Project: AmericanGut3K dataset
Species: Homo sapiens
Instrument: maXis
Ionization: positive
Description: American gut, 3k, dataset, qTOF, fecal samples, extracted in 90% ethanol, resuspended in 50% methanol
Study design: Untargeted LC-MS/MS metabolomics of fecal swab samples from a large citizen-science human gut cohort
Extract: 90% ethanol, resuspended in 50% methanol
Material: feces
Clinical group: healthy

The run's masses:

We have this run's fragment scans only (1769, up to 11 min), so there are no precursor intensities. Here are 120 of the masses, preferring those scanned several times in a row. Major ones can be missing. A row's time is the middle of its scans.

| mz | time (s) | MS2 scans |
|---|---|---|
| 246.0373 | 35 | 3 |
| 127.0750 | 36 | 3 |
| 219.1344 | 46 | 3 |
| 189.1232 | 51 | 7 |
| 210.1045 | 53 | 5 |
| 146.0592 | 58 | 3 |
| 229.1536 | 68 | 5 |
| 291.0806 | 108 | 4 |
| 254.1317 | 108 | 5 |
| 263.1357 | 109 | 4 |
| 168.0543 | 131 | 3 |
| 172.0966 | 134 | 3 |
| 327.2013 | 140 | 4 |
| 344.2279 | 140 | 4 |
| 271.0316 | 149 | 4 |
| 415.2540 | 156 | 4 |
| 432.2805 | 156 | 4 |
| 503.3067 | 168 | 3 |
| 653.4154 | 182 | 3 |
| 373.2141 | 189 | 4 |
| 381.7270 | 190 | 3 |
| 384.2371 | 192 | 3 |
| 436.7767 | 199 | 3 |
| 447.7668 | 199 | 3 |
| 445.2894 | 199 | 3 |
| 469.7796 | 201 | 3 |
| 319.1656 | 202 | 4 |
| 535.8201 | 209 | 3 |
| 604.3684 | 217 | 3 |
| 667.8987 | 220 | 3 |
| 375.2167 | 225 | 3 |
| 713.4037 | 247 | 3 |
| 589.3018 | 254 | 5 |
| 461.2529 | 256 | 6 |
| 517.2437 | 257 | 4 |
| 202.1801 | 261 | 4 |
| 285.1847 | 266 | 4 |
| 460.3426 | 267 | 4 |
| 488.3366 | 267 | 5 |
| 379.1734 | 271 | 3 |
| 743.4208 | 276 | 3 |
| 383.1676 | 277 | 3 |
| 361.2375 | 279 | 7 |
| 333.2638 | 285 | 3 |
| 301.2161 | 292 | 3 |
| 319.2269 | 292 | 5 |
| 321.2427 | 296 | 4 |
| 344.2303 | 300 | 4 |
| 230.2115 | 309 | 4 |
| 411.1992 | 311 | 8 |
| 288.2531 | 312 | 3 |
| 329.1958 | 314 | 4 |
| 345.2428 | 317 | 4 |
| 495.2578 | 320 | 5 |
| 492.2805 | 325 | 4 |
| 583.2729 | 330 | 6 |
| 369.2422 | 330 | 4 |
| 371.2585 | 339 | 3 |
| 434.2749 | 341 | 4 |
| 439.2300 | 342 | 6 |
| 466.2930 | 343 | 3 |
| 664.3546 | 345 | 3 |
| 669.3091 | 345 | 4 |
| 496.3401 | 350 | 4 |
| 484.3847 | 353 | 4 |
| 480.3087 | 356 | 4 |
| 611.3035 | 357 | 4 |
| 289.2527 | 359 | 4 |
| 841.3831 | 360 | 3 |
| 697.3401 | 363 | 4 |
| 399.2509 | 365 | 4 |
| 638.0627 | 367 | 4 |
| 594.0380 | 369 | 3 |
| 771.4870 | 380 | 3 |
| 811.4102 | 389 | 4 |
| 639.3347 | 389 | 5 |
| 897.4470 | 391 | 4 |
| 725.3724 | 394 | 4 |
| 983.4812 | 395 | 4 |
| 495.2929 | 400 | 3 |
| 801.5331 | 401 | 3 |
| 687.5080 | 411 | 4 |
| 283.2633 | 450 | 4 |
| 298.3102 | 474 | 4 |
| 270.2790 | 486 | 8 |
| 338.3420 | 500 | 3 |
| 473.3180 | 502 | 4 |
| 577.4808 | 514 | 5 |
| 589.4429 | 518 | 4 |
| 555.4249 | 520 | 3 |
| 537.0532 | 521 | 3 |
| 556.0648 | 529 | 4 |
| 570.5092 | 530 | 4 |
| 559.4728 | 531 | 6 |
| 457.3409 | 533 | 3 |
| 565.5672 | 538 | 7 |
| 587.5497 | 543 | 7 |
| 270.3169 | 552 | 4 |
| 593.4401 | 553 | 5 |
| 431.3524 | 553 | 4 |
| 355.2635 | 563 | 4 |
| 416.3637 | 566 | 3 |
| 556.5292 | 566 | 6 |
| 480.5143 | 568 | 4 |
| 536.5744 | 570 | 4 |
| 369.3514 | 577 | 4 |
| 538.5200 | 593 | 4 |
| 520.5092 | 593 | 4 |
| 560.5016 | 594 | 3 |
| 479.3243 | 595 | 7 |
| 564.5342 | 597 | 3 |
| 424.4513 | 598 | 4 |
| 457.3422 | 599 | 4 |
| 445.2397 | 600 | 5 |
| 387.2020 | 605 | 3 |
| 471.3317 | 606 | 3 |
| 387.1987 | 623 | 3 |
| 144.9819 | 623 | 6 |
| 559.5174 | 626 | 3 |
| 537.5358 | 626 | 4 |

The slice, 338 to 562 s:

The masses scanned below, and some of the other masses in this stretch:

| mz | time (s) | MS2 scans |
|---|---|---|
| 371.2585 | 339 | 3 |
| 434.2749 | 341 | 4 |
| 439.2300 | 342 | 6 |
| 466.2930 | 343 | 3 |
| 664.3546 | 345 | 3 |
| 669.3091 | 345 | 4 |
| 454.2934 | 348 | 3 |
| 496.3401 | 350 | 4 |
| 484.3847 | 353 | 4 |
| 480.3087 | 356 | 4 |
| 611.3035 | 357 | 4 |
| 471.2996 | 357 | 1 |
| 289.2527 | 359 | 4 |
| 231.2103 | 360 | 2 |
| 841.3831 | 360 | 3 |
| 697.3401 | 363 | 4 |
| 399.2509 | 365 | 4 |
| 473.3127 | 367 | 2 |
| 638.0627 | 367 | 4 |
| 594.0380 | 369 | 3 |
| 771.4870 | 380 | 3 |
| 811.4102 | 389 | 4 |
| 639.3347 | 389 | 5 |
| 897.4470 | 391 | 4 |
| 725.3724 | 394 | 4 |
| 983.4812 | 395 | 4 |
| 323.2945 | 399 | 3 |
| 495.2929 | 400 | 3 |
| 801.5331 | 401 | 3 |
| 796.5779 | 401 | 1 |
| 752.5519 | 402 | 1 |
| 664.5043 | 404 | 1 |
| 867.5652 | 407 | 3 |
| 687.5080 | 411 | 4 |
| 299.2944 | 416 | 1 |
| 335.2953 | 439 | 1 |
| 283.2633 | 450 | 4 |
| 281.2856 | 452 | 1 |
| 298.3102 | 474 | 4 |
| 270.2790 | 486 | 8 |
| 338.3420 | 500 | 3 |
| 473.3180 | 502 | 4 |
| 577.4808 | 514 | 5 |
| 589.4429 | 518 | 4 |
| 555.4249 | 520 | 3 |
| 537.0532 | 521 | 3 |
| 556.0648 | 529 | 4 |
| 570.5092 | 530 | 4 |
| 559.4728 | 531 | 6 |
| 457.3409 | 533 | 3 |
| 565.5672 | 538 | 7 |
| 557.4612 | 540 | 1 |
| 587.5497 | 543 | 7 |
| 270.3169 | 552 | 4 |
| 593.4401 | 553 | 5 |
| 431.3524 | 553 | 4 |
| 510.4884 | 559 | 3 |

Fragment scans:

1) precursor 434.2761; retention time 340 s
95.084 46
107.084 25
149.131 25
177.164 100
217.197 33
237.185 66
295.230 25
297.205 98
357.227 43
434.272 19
Likely formula C21H36O8 ([M+NH4]+, ion C21H40NO8+). This scan alone may not settle the call. (p = 0.70).
Assigned peaks: 434.272 precursor; 357.227 C19H33O6+ (loss of C2H7NO2); 297.205 C17H29O4+; 237.185 C15H25O2+; 177.164 C13H21+; 107.084 C8H11+; 95.084 C7H11+
Structure candidates for C21H36O8 [M+NH4]+, most likely first: 0.12 CC(=CCCC(C)OC1OC(CO)C(O)C(O)C1O)CCC1CC(=O)OC1(C)C; 0.88 not listed

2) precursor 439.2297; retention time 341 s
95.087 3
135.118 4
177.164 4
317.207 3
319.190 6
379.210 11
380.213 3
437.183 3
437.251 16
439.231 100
Elutes with scan 1, and together they fit one molecule, C21H36O8, as [M+NH4]+ there and [M+Na]+ here. So this ion is probably C21H36NaO8+.
Assigned peaks: 439.231 precursor; 319.190 C19H27O4+; 317.207 C18H30NaO3+; 177.164 C13H21+

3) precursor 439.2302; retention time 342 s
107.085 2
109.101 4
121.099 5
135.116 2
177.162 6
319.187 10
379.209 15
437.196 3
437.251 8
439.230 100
Comes out with scan 1, and the two masses fit one molecule, C21H36O8, as [M+NH4]+ there and [M+Na]+ here. So this ion is probably C21H36NaO8+.
Assigned peaks: 439.230 precursor; 379.209 C19H32NaO6+ (loss of C2H4O2); 319.187 C17H28NaO4+; 135.116 C10H15+; 109.101 C8H13+; 107.085 C8H11+

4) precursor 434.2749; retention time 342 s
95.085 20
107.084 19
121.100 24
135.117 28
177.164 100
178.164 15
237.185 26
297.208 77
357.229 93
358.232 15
Ion formula C21H40NO8+; adduct and structure open. (p = 1.00). Class: Carboxylic acids and derivatives.
Assigned peaks: 297.208 C20H27NO+•; 237.185 C15H25O2+; 177.164 C13H21+; 135.117 C10H15+; 121.100 C9H13+; 107.084 C8H11+; 95.085 C7H11+

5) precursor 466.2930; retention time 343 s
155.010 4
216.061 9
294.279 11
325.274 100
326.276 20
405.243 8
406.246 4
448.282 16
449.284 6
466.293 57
Fragments are those of a lysophosphatidylethanolamine. Mass fits LPE 17:1, C22H44NO7P, as [M+H]+.
Assigned peaks: 466.293 precursor; 448.282 C22H43NO6P+ (loss of H2O); 325.274 C20H37O3+; 294.279 C19H36NO+; 216.061 C5H15NO6P+; 155.010 C3H8O5P+

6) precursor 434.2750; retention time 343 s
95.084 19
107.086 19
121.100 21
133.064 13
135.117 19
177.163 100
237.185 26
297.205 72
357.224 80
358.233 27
Likely formula C21H36O8 ([M+NH4]+, ion C21H40NO8+). (p = 0.95). Class: Carboxylic acids and derivatives.
Assigned peaks: 357.224 C19H33O6+ (loss of C2H7NO2); 297.205 C17H29O4+; 237.185 C15H25O2+; 177.163 C13H21+; 135.117 C10H15+; 133.064 C9H9O+; 121.100 C9H13+; 107.086 C8H11+; 95.084 C7H11+
Structure candidates for C21H36O8 [M+NH4]+, most likely first: 0.07 [7-acetyloxy-4,4-bis(3-acetyloxypropyl)heptyl] acetate, CC(=O)OCCCC(CCCOC(C)=O)(CCCOC(C)=O)CCCOC(C)=O; 0.05 [(2S,3S,4R)-2,3,4-triacetyloxytridecyl] acetate, CCCCCCCCCC(OC(C)=O)C(OC(C)=O)C(COC(C)=O)OC(C)=O; 0.88 not listed

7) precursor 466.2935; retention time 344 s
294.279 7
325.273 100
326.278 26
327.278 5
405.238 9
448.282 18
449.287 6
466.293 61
LPE 17:1, C22H44NO7P, [M+H]+; lysophosphatidylethanolamine by its class-specific fragments.
Assigned peaks: 466.293 precursor; 448.282 C22H43NO6P+ (loss of H2O); 405.238 C20H38O6P+ (loss of C2H7NO); 325.273 C20H37O3+; 294.279 C19H36NO+

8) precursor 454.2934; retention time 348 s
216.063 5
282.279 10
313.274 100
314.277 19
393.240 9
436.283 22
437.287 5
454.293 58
lysophosphatidylethanolamine; LPE 16:0; C21H44NO7P; [M+H]+.
Assigned peaks: 454.293 precursor; 436.283 C21H43NO6P+ (loss of H2O); 393.240 C19H38O6P+ (loss of C2H7NO); 313.274 C19H37O3+; 282.279 C18H36NO+; 216.063 C5H15NO6P+

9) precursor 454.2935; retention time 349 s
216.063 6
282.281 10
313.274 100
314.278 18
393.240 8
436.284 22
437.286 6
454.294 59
Fragments are those of a lysophosphatidylethanolamine. Mass fits LPE 16:0, C21H44NO7P, as [M+H]+. The spectrum gives chain length, not branching or attachment site.
Assigned peaks: 454.294 precursor; 393.240 C19H38O6P+ (loss of C2H7NO); 313.274 C19H37O3+; 216.063 C5H15NO6P+

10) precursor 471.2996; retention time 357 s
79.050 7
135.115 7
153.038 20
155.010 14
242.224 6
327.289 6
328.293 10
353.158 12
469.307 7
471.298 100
Unassigned.

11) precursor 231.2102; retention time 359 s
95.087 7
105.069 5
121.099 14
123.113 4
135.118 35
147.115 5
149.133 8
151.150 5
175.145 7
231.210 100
Ion formula probably C17H27+. This scan alone may not settle the call.

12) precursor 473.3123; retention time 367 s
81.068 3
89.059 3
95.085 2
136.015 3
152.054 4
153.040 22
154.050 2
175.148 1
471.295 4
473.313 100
Low-mass fragments fit 154.050 C7H8NO3+, 95.085 C7H11+, 89.059 C4H9O2+.

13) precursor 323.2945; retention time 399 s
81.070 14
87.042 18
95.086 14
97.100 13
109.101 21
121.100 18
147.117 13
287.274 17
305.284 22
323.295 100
Ion formula C21H39O2+; adduct and structure open. (p = 0.99).
Assigned peaks: 323.295 precursor; 305.284 C21H37O+ (loss of H2O); 287.274 C21H35+ (loss of 2 H2O); 147.117 C11H15+; 121.100 C9H13+; 109.101 C8H13+; 97.100 C7H13+; 95.086 C7H11+; 81.070 C6H9+

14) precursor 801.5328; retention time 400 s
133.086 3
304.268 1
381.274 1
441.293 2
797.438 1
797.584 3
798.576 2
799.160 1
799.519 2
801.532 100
Low-mass fragments fit 133.086 C6H13O3+. Often a marker: 133.086 (polyethylene glycol unit); isomers are possible.

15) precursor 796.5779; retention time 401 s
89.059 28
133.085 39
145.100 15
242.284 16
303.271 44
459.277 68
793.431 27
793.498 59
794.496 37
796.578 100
Low-mass fragments fit 89.059 C4H9O2+. Often a marker: 89.059 (polyethylene glycol unit); isomers are possible.

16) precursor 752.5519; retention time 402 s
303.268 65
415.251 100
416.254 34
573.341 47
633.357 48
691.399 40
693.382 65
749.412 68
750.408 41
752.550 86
Not annotated.

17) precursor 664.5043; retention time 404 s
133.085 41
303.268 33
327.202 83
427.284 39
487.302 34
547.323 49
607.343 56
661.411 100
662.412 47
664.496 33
No annotation.

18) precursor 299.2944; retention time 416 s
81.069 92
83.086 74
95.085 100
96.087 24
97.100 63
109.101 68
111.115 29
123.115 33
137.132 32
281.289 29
Ion formula C19H39O2+; adduct and structure open. (p = 1.00).
Assigned peaks: 137.132 C10H17+; 109.101 C8H13+; 97.100 C7H13+; 95.085 C7H11+; 83.086 C6H11+; 81.069 C6H9+

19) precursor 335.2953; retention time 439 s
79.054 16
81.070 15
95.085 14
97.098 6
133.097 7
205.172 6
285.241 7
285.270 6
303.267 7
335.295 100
Ion formula C22H39O2+; adduct and structure open.

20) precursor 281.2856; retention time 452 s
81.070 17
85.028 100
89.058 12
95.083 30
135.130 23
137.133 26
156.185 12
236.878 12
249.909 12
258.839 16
Ion formula probably C19H37O+. This scan alone may not settle the call. Some main peaks are unassigned, so the spectrum may be mixed.

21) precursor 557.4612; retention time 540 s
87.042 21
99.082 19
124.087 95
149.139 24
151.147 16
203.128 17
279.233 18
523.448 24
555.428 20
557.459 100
Low-mass fragments fit 151.147 C11H19+, 149.139 C5H17N4O+.

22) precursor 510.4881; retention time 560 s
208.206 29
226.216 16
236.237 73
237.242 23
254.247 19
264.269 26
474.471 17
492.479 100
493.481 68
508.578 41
Likely formula C32H63NO3 ([M+H]+, ion C32H64NO3+). (p = 0.95). Class: Sphingolipids.
Assigned peaks: 492.479 C32H62NO2+ (loss of H2O); 264.269 C18H34N+; 254.247 C16H32NO+; 236.237 C16H30N+; 226.216 C14H28NO+; 208.206 C14H26N+

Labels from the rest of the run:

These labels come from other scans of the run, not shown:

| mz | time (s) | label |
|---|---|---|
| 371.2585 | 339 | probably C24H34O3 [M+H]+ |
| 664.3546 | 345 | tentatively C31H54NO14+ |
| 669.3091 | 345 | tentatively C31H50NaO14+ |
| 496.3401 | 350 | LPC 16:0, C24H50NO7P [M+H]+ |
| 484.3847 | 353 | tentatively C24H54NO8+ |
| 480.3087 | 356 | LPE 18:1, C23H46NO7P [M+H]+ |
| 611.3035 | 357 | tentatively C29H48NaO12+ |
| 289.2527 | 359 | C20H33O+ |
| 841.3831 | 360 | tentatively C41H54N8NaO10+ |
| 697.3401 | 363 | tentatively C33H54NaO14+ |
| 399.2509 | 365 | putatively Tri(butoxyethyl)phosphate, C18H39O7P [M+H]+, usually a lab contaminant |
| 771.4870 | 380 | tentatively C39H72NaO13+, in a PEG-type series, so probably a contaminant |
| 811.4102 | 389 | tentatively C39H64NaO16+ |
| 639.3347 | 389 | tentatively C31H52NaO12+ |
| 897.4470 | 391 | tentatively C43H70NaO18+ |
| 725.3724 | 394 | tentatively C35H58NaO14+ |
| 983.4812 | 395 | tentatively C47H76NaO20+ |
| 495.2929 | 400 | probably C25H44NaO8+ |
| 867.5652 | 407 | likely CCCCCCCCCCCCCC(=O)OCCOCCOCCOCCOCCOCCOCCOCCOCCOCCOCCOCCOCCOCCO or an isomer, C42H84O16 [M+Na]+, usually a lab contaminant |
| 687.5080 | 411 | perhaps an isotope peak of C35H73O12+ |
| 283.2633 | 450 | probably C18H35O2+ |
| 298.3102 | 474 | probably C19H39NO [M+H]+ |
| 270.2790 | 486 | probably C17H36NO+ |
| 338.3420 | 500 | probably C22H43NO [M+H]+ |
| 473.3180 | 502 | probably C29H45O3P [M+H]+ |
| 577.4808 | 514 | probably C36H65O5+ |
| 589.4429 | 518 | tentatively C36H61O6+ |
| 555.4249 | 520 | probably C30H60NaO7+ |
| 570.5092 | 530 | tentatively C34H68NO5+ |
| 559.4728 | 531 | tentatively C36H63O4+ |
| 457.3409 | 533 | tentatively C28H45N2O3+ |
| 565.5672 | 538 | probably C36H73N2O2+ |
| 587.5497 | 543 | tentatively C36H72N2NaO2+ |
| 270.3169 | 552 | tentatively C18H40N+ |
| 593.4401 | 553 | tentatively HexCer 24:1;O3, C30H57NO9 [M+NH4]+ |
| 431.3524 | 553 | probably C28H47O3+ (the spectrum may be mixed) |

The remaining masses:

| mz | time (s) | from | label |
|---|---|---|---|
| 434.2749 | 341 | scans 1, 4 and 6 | probably C21H36O8 [M+NH4]+ |
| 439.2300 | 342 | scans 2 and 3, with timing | probably [M+Na]+ of the molecule that gives 434.2749 (C21H36O8) |
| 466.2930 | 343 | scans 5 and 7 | LPE 17:1, C22H44NO7P [M+H]+ |
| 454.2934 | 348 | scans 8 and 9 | LPE 16:0, C21H44NO7P [M+H]+ |
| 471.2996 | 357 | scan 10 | unknown |
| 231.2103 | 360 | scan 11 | tentatively C17H27+ |
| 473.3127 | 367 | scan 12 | unknown |
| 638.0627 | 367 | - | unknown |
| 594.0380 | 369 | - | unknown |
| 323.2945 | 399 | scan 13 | C21H39O2+ |
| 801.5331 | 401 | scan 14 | unknown |
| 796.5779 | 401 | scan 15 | unknown |
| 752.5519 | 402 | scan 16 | unknown |
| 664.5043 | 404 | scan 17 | unknown |
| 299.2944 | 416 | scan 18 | C19H39O2+ |
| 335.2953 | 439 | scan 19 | probably C22H39O2+ |
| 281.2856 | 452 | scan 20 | tentatively C19H37O+ (the spectrum may be mixed) |
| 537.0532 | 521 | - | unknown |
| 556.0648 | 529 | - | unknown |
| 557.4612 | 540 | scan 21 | unknown |
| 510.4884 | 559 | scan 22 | probably C32H63NO3 [M+H]+ |

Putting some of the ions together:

- At 341 s, 2 masses probably come from one molecule, C21H36O8: 434.2749 [M+NH4]+ and 439.2300 [M+Na]+.